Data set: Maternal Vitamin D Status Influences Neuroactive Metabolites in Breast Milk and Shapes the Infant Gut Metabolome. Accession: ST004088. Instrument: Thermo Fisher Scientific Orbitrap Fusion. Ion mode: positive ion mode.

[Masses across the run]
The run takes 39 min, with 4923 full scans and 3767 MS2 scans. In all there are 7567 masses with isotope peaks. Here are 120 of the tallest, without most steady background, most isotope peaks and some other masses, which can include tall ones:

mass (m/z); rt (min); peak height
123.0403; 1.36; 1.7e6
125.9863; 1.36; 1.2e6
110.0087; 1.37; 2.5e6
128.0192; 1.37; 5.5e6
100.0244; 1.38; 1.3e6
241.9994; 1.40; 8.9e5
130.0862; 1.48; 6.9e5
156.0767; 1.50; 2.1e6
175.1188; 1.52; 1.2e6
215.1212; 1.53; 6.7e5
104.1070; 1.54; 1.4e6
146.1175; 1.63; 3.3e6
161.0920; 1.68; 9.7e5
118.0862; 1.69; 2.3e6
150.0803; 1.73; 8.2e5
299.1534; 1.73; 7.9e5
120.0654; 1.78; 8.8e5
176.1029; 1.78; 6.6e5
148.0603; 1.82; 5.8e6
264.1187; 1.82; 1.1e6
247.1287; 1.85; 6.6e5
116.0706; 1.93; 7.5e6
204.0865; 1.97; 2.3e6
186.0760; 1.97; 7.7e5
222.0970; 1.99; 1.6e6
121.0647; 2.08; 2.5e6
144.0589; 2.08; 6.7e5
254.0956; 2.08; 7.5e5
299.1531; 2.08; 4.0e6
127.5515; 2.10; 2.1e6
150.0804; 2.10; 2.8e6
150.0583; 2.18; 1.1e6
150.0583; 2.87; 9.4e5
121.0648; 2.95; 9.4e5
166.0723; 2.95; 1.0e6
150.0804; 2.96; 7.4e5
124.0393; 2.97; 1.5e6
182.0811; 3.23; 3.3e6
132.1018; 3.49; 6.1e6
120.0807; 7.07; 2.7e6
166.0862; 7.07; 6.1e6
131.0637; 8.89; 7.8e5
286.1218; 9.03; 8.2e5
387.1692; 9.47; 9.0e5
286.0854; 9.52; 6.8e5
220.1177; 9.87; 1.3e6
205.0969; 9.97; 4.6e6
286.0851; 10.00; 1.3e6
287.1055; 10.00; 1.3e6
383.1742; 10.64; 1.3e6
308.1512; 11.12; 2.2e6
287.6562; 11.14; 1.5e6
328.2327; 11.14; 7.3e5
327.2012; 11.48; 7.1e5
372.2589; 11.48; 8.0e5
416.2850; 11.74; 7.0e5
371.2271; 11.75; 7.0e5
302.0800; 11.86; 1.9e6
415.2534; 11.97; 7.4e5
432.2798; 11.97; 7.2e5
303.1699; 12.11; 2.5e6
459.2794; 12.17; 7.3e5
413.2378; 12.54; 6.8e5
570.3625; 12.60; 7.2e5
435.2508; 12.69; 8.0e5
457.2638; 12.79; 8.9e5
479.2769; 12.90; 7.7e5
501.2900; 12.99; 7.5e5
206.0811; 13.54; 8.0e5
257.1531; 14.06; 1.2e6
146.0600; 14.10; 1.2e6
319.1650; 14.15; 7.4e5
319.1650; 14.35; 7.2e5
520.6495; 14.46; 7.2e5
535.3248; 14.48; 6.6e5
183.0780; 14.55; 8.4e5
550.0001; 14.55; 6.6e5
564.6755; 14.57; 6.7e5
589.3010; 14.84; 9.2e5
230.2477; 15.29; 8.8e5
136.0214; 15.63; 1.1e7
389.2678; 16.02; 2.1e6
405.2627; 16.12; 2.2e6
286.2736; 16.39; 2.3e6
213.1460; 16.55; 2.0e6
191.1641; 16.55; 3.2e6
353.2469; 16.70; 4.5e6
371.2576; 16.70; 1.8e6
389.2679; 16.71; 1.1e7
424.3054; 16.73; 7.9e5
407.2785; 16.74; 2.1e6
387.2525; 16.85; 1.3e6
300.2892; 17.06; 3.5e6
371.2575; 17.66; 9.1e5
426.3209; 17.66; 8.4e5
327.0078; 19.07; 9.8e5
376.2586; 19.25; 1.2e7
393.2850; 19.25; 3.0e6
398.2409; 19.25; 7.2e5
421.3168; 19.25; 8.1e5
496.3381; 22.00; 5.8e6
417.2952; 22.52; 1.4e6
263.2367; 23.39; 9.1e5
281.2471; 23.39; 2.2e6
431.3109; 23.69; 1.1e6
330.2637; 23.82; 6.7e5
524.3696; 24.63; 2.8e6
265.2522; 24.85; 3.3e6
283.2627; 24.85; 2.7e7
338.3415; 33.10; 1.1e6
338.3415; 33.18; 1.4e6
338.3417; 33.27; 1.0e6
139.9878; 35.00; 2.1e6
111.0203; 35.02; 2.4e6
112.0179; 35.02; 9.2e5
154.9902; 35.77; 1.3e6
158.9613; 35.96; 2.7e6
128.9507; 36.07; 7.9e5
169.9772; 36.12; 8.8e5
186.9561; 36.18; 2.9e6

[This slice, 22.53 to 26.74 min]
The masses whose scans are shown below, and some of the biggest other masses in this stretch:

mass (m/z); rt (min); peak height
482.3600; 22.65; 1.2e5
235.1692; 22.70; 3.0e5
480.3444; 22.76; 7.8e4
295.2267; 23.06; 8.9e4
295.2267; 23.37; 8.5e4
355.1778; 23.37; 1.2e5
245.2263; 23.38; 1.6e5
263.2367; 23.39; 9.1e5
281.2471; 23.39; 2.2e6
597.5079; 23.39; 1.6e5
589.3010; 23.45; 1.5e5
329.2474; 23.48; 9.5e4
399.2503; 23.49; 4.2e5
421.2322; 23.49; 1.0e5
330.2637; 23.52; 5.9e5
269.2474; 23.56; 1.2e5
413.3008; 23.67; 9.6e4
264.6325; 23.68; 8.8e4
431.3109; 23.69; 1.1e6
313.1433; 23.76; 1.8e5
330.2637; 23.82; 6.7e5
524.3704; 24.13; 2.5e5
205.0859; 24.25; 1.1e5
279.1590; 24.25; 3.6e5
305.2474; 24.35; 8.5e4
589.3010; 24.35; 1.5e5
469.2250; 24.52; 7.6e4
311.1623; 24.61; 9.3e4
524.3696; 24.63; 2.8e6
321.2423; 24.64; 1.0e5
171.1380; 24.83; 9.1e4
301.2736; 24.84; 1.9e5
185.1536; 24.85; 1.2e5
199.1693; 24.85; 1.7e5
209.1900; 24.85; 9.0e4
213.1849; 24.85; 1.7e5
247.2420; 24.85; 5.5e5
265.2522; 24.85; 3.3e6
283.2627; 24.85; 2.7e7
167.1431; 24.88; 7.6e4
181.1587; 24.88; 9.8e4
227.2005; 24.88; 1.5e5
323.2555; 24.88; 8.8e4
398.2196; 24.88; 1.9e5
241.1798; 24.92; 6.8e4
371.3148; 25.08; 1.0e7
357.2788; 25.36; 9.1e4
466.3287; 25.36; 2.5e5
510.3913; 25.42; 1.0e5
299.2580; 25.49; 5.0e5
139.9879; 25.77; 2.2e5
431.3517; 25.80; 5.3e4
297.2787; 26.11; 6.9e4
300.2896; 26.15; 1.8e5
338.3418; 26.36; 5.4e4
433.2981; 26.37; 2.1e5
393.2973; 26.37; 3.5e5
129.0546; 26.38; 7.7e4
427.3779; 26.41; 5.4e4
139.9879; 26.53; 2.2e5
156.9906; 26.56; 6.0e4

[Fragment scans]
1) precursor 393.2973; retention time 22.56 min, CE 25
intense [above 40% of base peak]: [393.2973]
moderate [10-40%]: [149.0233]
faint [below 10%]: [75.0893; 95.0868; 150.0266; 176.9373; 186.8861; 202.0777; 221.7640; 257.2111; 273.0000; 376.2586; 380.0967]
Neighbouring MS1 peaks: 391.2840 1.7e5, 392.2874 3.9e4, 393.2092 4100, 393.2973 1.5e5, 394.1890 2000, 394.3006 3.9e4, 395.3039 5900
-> The ion is C22H42NaO4+. This scan alone may not settle the call.

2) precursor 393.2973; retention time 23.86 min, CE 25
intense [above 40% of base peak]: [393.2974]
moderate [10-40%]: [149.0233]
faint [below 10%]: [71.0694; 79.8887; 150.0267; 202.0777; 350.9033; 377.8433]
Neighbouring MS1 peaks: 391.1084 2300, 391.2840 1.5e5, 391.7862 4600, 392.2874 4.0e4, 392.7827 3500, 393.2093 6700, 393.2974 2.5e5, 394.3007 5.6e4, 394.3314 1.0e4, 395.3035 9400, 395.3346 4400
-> The ion is C22H42NaO4+. This scan alone may not settle the call.

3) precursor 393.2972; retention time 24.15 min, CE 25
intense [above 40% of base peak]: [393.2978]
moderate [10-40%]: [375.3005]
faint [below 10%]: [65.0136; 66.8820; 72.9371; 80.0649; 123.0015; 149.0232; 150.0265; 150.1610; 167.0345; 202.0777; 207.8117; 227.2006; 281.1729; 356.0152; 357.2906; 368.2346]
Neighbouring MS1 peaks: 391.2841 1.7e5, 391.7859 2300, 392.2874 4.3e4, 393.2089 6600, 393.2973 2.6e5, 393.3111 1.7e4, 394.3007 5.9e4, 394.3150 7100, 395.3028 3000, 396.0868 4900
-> The ion is C22H42NaO4+. This scan alone may not settle the call.

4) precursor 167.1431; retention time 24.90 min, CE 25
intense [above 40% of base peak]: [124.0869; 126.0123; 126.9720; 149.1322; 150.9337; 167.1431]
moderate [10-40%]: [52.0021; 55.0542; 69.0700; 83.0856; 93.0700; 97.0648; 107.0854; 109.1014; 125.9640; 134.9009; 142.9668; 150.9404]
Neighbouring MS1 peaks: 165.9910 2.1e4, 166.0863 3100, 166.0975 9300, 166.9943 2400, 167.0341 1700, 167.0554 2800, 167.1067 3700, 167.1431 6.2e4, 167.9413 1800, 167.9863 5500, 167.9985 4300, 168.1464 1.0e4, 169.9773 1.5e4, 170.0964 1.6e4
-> Ion formula probably C11H19O+.

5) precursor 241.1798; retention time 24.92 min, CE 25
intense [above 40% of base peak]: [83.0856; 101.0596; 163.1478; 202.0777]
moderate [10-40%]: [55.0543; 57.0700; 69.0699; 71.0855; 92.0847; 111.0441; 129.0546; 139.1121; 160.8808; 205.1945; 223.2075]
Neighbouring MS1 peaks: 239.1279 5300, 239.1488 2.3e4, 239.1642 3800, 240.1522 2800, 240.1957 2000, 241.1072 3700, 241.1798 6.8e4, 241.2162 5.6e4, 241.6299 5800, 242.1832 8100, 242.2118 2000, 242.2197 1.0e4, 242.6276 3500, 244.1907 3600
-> Ion formula probably C14H25O3+.
Peak formulas, by exact mass: 55.0543 = C4H7+; 57.0700 = C4H9+; 69.0699 = C5H9+; 71.0855 = C5H11+; 83.0856 = C6H11+; 101.0596 = C5H9O2+; 111.0441 = C6H7O2+; 129.0546 = C6H9O3+; 139.1121 = C9H15O+; 163.1478 = C12H19+ loss of C2H6O3

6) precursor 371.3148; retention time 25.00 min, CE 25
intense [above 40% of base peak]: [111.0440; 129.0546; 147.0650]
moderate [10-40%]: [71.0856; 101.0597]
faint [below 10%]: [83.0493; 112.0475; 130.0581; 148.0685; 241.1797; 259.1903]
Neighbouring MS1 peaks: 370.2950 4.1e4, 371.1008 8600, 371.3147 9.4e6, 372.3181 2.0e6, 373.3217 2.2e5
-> Neutral formula C22H42O4 ([M+H]+); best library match Di(2-ethylhexyl) adipate, SMILES CCCCC(CC)COC(=O)CCCCC(=O)OCC(CC)CCCC. (Lipids and lipid-like molecules > Fatty Acyls).
Peak formulas, by exact mass: 71.0856 = C5H11+; 83.0493 = C5H7O+; 101.0597 = C5H9O2+; 111.0440 = C6H7O2+; 129.0546 = C6H9O3+; 147.0650 = C6H11O4+; 241.1797 = C14H25O3+ (*C(=O)CCCCC(=O)OCC(CC)CCCC); 259.1903 = C14H27O4+ (*OC(=O)CCCCC(=O)OCC(CC)CCCC)

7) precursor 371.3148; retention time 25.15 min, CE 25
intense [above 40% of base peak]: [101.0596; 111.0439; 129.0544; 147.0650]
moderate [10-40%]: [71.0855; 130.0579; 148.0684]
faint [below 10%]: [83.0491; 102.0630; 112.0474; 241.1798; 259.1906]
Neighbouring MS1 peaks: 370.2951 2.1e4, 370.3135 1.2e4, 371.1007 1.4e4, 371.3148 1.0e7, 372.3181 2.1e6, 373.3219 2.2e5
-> Putatively Di(2-ethylhexyl) adipate (C22H42O4, [M+H]+): CCCCC(CC)COC(=O)CCCCC(=O)OCC(CC)CCCC. Belongs to Lipids and lipid-like molecules / Fatty Acyls.
Peak formulas, by exact mass: 71.0855 = C5H11+; 83.0491 = C5H7O+; 101.0596 = C5H9O2+; 111.0439 = C6H7O2+; 129.0544 = C6H9O3+; 147.0650 = C6H11O4+; 241.1798 = C14H25O3+ (*C(=O)CCCCC(=O)OCC(CC)CCCC); 259.1906 = C14H27O4+ (*OC(=O)CCCCC(=O)OCC(CC)CCCC)

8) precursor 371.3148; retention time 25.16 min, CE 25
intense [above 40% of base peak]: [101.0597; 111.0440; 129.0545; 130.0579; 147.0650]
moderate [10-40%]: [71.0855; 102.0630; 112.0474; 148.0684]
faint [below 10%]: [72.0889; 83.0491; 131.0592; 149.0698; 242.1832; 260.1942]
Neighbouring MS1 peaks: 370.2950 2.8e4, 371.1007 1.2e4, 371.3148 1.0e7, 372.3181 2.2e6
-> Tentative: Di(2-ethylhexyl) adipate (C22H42O4, [M+H]+), CCCCC(CC)COC(=O)CCCCC(=O)OCC(CC)CCCC, or a close isomer. (Fatty Acyls).
Peak formulas, by exact mass: 71.0855 = C5H11+; 83.0491 = C5H7O+; 101.0597 = C5H9O2+; 111.0440 = C6H7O2+; 129.0545 = C6H9O3+; 147.0650 = C6H11O4+

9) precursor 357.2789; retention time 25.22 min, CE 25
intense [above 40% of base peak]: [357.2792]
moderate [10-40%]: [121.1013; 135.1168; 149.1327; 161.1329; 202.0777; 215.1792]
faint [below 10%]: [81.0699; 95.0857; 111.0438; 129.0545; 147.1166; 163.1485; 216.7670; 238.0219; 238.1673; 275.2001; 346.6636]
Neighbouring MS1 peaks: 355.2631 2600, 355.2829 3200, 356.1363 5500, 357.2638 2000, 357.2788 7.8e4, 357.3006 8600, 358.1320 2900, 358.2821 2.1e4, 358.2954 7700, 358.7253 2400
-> Ion formula probably C24H37O2+.
Peak formulas, by exact mass: 81.0699 = C6H9+; 95.0857 = C7H11+; 111.0438 = C6H7O2+; 121.1013 = C9H13+; 135.1168 = C10H15+; 147.1166 = C11H15+; 149.1327 = C11H17+; 161.1329 = C12H17+; 163.1485 = C12H19+; 215.1792 = C16H23+; 275.2001 = C18H27O2+ loss of C6H10; 357.2792 = precursor

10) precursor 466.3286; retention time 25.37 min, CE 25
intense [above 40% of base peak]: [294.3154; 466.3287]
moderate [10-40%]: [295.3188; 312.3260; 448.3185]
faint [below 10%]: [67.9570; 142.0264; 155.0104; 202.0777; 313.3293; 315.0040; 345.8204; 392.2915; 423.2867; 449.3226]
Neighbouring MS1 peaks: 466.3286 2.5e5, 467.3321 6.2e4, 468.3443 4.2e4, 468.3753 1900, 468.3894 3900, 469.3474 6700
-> C23H49NO6P+; most likely C23H48NO6P as [M+H]+. No structure assigned. Likely class: Glycerophospholipids.
Candidates for C23H48NO6P [M+H]+, with the chance of each: CCCCCCCCC=CCCCCCCCCNCCOP(=O)(O)OCC(O)CO (in silico), p=9%; something else, p=91%
Peak formulas, by exact mass: 155.0104 = C3H8O5P+; 294.3154 = C20H40N+; 312.3260 = C20H42NO+; 392.2915 = C20H43NO4P+ loss of C3H6O2; 448.3185 = C23H47NO5P+ loss of H2O; 466.3287 = precursor

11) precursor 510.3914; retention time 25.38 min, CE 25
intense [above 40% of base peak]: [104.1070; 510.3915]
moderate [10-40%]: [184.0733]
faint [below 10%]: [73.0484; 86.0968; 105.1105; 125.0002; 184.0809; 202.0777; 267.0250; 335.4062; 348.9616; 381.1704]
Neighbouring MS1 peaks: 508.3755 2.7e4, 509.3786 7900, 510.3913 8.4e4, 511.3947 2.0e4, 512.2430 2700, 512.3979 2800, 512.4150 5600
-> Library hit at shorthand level: LPC O-18:0 | C26H56NO6P | [M+H]+. Belongs to ether lysophosphatidylcholine.
Peak formulas, by exact mass: 86.0968 = C5H12N+; 104.1070 = C5H14NO+; 125.0002 = C2H6O4P+; 184.0733 = C5H15NO4P+; 510.3915 = precursor

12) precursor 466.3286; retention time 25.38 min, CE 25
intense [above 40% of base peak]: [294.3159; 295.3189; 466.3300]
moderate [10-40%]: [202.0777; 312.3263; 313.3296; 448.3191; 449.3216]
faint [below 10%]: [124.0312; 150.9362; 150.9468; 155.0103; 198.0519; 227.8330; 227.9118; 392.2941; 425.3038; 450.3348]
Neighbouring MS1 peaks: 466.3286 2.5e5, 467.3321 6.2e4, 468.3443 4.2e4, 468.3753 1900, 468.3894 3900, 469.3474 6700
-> C23H49NO6P+; most likely C23H48NO6P as [M+H]+. No structure assigned. Likely class: Glycerophospholipids.
Candidates for C23H48NO6P [M+H]+, with the chance of each: CCCCCCCCC=CCCCCCCCCNCCOP(=O)(O)OCC(O)CO (in silico), p=9%; something else, p=91%
Peak formulas, by exact mass: 155.0103 = C3H8O5P+; 198.0519 = C5H13NO5P+; 294.3159 = C20H40N+; 312.3263 = C20H42NO+; 425.3038 = C21H46O6P+ loss of C2H3N; 448.3191 = C23H47NO5P+ loss of H2O; 466.3300 = precursor

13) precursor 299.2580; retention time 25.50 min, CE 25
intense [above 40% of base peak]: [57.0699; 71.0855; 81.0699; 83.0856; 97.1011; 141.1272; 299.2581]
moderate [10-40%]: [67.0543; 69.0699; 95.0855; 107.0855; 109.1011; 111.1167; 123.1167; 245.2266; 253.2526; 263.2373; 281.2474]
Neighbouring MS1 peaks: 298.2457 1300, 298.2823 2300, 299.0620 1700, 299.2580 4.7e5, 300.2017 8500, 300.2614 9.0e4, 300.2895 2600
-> The ion is C18H35O3+. Likely class: Fatty Acyls.
Peak formulas, by exact mass: 57.0699 = C4H9+; 67.0543 = C5H7+; 69.0699 = C5H9+; 71.0855 = C5H11+; 81.0699 = C6H9+; 83.0856 = C6H11+; 95.0855 = C7H11+; 97.1011 = C7H13+; 107.0855 = C8H11+; 109.1011 = C8H13+; 111.1167 = C8H15+; 123.1167 = C9H15+; 141.1272 = C9H17O+; 245.2266 = C18H29+ loss of 3 H2O; 253.2526 = C17H33O+ loss of CH2O2; 263.2373 = C18H31O+ loss of 2 H2O; 281.2474 = C18H33O2+ loss of H2O; 299.2581 = precursor

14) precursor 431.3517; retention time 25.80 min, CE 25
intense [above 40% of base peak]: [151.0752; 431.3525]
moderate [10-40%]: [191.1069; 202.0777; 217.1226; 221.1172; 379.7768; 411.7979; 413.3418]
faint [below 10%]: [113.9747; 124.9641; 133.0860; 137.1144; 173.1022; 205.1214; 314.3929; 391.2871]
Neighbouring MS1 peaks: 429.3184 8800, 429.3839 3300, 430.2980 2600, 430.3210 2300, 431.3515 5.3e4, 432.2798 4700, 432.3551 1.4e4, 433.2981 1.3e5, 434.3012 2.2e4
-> Ion formula probably C28H47O3+.
Peak formulas, by exact mass: 151.0752 = C9H11O2+; 191.1069 = C12H15O2+; 205.1214 = C13H17O2+; 217.1226 = C14H17O2+; 221.1172 = C13H17O3+; 413.3418 = C28H45O2+ loss of H2O; 431.3525 = precursor

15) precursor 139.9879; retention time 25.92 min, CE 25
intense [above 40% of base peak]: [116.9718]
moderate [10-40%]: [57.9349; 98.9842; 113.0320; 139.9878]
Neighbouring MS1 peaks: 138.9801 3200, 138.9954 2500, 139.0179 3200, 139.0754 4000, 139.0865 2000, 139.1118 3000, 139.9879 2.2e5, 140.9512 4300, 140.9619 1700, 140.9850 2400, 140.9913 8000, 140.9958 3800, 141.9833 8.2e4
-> Likely inorganic or metal-containing ion.

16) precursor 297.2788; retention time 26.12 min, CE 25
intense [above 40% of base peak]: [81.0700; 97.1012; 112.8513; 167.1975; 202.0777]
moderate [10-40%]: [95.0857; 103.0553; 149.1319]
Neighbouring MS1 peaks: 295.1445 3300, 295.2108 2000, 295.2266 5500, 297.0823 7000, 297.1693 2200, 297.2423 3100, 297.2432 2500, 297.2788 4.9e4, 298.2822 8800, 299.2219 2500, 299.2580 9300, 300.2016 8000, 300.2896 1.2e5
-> Ion formula probably C19H37O2+.

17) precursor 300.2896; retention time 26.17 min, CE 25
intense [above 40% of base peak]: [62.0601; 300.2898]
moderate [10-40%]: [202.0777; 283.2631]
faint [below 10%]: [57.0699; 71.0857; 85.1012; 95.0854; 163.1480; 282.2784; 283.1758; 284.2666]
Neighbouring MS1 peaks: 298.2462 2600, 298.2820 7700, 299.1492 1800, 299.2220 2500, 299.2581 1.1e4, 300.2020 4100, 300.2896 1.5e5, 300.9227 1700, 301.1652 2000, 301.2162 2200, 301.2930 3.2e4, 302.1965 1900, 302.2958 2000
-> [M+H]+ of Palmitoylethanolamide (C18H37NO2); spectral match. O=C(CCCCCCCCCCCCCCC)NCCO Chain isomers are possible. (Organic acids and derivatives > Carboximidic acids and derivatives).
Peak formulas, by exact mass: 57.0699 = C4H9+; 62.0601 = C2H8NO+; 71.0857 = C5H11+; 85.1012 = C6H13+; 95.0854 = C7H11+; 282.2784 = C18H36NO+ loss of H2O; 283.2631 = C18H35O2+ loss of NH3; 300.2898 = precursor

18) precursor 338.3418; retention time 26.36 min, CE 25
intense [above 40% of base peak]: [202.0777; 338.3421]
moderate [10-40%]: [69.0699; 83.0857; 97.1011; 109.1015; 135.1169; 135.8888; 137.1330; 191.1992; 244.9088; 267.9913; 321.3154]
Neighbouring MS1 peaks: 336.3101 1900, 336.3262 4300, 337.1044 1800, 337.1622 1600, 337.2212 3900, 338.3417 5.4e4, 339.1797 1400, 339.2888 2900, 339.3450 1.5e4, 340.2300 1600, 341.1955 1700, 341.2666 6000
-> The ion is C22H44NO+.
Peak formulas, by exact mass: 69.0699 = C5H9+; 83.0857 = C6H11+; 97.1011 = C7H13+; 109.1015 = C8H13+; 135.1169 = C10H15+; 137.1330 = C10H17+; 321.3154 = C22H41O+ loss of NH3; 338.3421 = precursor

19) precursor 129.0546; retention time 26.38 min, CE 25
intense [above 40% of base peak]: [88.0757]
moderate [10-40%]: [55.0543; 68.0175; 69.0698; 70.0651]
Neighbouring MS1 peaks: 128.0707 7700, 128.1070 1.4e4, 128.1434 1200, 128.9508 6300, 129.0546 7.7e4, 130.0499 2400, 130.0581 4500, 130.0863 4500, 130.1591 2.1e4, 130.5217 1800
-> Neutral losses: C2H2O3 to 55.0543. Small ions: 69.0698 C5H9+, 55.0543 C4H7+. No formula scored well. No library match.

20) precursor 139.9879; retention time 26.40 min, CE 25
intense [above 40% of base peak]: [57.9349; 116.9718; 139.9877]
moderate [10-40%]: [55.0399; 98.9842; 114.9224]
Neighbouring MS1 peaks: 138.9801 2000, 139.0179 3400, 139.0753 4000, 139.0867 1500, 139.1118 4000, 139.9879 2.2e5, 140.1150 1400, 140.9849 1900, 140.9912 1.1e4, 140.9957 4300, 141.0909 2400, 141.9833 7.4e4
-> Likely inorganic or metal-containing ion.

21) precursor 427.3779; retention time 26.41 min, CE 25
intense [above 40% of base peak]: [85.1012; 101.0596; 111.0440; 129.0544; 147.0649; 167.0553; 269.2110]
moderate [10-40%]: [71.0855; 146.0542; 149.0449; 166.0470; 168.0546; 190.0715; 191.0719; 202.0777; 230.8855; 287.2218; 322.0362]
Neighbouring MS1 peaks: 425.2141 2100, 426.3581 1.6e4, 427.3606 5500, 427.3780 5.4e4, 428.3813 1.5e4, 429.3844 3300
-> C26H51O4+; most likely C26H50O4 as [M+H]+. No structure assigned. Likely class: Fatty Acyls.
Candidates for C26H50O4 [M+H]+, with the chance of each: bis(8-methylnonyl) hexanedioate, CC(C)CCCCCCCOC(=O)CCCCC(=O)OCCCCCCCC(C)C, p=13%; didecyl hexanedioate, CCCCCCCCCCOC(=O)CCCCC(=O)OCCCCCCCCCC, p=5%; CC(C)CCCC(C)CCOC(=O)CCCCC(=O)OCCC(C)CCCC(C)C (in silico), p=4%; bis(5-methyl-2-propan-2-ylhexyl) hexanedioate, CC(C)CCC(COC(=O)CCCCC(=O)OCC(CCC(C)C)C(C)C)C(C)C, p=4%; bis(2-ethyloctyl) hexanedioate, CCCCCCC(CC)COC(=O)CCCCC(=O)OCC(CC)CCCCCC, p=4%; something else, p=70%
Peak formulas, by exact mass: 71.0855 = C5H11+; 85.1012 = C6H13+; 101.0596 = C5H9O2+; 111.0440 = C6H7O2+; 129.0544 = C6H9O3+; 147.0649 = C6H11O4+; 269.2110 = C16H29O3+; 287.2218 = C16H31O4+

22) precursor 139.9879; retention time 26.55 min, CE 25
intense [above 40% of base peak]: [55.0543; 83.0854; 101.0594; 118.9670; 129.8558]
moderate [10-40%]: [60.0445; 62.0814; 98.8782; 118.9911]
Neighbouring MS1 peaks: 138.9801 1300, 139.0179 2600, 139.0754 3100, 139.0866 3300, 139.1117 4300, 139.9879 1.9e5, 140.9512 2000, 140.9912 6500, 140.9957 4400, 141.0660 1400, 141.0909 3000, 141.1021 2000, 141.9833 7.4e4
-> Likely inorganic or metal-containing ion. This scan alone may not settle the call.

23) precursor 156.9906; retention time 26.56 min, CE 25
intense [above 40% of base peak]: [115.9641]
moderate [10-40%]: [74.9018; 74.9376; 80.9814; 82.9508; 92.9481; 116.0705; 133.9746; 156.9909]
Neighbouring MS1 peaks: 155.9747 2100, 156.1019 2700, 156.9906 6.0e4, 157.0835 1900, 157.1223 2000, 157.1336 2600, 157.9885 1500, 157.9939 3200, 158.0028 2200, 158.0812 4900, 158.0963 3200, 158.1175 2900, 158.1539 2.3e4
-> Likely inorganic or metal-containing ion.

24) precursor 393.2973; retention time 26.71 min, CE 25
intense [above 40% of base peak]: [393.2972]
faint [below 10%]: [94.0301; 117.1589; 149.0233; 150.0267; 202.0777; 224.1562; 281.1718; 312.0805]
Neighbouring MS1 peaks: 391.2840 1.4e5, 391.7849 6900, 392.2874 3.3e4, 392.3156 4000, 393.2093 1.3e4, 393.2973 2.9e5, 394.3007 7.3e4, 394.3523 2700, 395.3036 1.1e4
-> Ion formula probably C22H42NaO4+. This scan alone may not settle the call.

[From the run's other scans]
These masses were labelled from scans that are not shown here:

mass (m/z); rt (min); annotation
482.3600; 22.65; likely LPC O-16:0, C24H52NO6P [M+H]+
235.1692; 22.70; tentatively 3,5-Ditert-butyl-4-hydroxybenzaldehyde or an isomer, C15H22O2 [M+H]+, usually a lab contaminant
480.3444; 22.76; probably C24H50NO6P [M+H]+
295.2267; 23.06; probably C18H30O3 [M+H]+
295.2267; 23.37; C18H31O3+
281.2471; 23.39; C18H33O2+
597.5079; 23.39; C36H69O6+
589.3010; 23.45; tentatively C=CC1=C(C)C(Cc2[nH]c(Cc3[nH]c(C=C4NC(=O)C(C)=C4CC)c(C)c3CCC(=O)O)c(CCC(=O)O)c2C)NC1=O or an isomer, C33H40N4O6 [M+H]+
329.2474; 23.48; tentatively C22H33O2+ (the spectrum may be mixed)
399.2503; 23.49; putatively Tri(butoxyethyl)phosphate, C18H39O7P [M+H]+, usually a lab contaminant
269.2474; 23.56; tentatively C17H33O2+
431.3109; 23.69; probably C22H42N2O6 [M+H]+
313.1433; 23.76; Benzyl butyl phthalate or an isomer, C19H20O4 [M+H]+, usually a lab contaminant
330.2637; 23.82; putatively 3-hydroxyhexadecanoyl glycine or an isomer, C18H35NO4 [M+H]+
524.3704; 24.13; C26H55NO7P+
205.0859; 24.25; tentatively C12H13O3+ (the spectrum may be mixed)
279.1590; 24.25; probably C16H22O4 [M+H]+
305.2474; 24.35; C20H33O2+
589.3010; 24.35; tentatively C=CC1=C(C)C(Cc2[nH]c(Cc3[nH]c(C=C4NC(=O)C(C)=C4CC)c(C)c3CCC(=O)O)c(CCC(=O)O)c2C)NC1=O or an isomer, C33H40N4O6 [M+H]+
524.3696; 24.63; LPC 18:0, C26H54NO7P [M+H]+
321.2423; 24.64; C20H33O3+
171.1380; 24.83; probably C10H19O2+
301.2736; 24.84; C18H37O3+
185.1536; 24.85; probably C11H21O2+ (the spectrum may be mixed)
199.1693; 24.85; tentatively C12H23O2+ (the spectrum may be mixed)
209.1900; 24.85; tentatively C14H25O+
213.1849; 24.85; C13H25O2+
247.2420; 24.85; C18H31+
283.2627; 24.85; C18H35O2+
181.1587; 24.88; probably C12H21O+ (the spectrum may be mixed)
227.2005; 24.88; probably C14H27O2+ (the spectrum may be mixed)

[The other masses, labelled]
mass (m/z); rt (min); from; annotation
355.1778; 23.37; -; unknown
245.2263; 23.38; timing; probably [M+H-2H2O]+ of the molecule that gives 281.2471 (C18H32O2)
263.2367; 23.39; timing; probably [M+H-H2O]+ of the molecule that gives 281.2471 (C18H32O2)
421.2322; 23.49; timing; probably [M+Na]+ of the molecule that gives 399.2503 (putatively Tri(butoxyethyl)phosphate), usually a lab contaminant
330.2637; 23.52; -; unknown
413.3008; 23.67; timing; probably [M+H-H2O]+ of the molecule that gives 431.3109 (C22H42N2O6)
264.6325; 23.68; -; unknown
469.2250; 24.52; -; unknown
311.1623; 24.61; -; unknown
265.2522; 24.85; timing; probably [M+H-2H2O]+ of the molecule that gives 301.2736 (C18H36O3)
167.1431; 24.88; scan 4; tentatively C11H19O+
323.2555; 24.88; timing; probably [M+Na]+ of the molecule that gives 301.2736 (C18H36O3)
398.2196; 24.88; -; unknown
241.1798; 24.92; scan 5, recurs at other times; tentatively C14H25O3+ (perhaps background, or a peak's tail)
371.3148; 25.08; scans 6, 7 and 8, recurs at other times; putatively Di(2-ethylhexyl) adipate, C22H42O4 [M+H]+, usually a lab contaminant (perhaps background, or a peak's tail)
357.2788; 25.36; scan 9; tentatively C24H37O2+
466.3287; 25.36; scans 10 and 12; probably C23H48NO6P [M+H]+
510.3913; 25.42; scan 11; putatively LPC O-18:0, C26H56NO6P [M+H]+
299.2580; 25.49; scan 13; C18H35O3+
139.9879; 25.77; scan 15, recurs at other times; probably an inorganic or metal-containing ion (perhaps background, or a peak's tail)
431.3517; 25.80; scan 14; tentatively C28H47O3+
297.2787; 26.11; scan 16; tentatively C19H37O2+
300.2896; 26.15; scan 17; putatively Palmitoylethanolamide or an isomer, C18H37NO2 [M+H]+
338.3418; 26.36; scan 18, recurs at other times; C22H44NO+ (perhaps background, or a peak's tail)
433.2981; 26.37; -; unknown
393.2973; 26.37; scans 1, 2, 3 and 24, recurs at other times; probably C22H42NaO4+ (perhaps background, or a peak's tail)
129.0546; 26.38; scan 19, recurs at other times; unknown (perhaps background, or a peak's tail)
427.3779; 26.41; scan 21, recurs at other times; probably C26H50O4 [M+H]+ (perhaps background, or a peak's tail)
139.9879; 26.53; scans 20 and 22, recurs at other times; probably an inorganic or metal-containing ion (perhaps background, or a peak's tail)
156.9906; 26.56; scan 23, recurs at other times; probably an inorganic or metal-containing ion (perhaps background, or a peak's tail)

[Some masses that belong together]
- At 23.39 min, 3 masses probably come from one molecule, C18H32O2: 281.2471 [M+H]+, 263.2367 [M+H-H2O]+ and 245.2263 [M+H-2H2O]+.
- At 23.49 min, 2 masses probably come from one molecule, putatively Tri(butoxyethyl)phosphate (C18H39O7P), usually a lab contaminant: 399.2503 [M+H]+ and 421.2322 [M+Na]+.
- At 23.69 min, 2 masses probably come from one molecule, C22H42N2O6: 431.3109 [M+H]+ and 413.3008 [M+H-H2O]+.
- At 24.84 min, 3 masses probably come from one molecule, C18H36O3: 301.2736 [M+H]+, 323.2555 [M+Na]+ and 265.2522 [M+H-2H2O]+.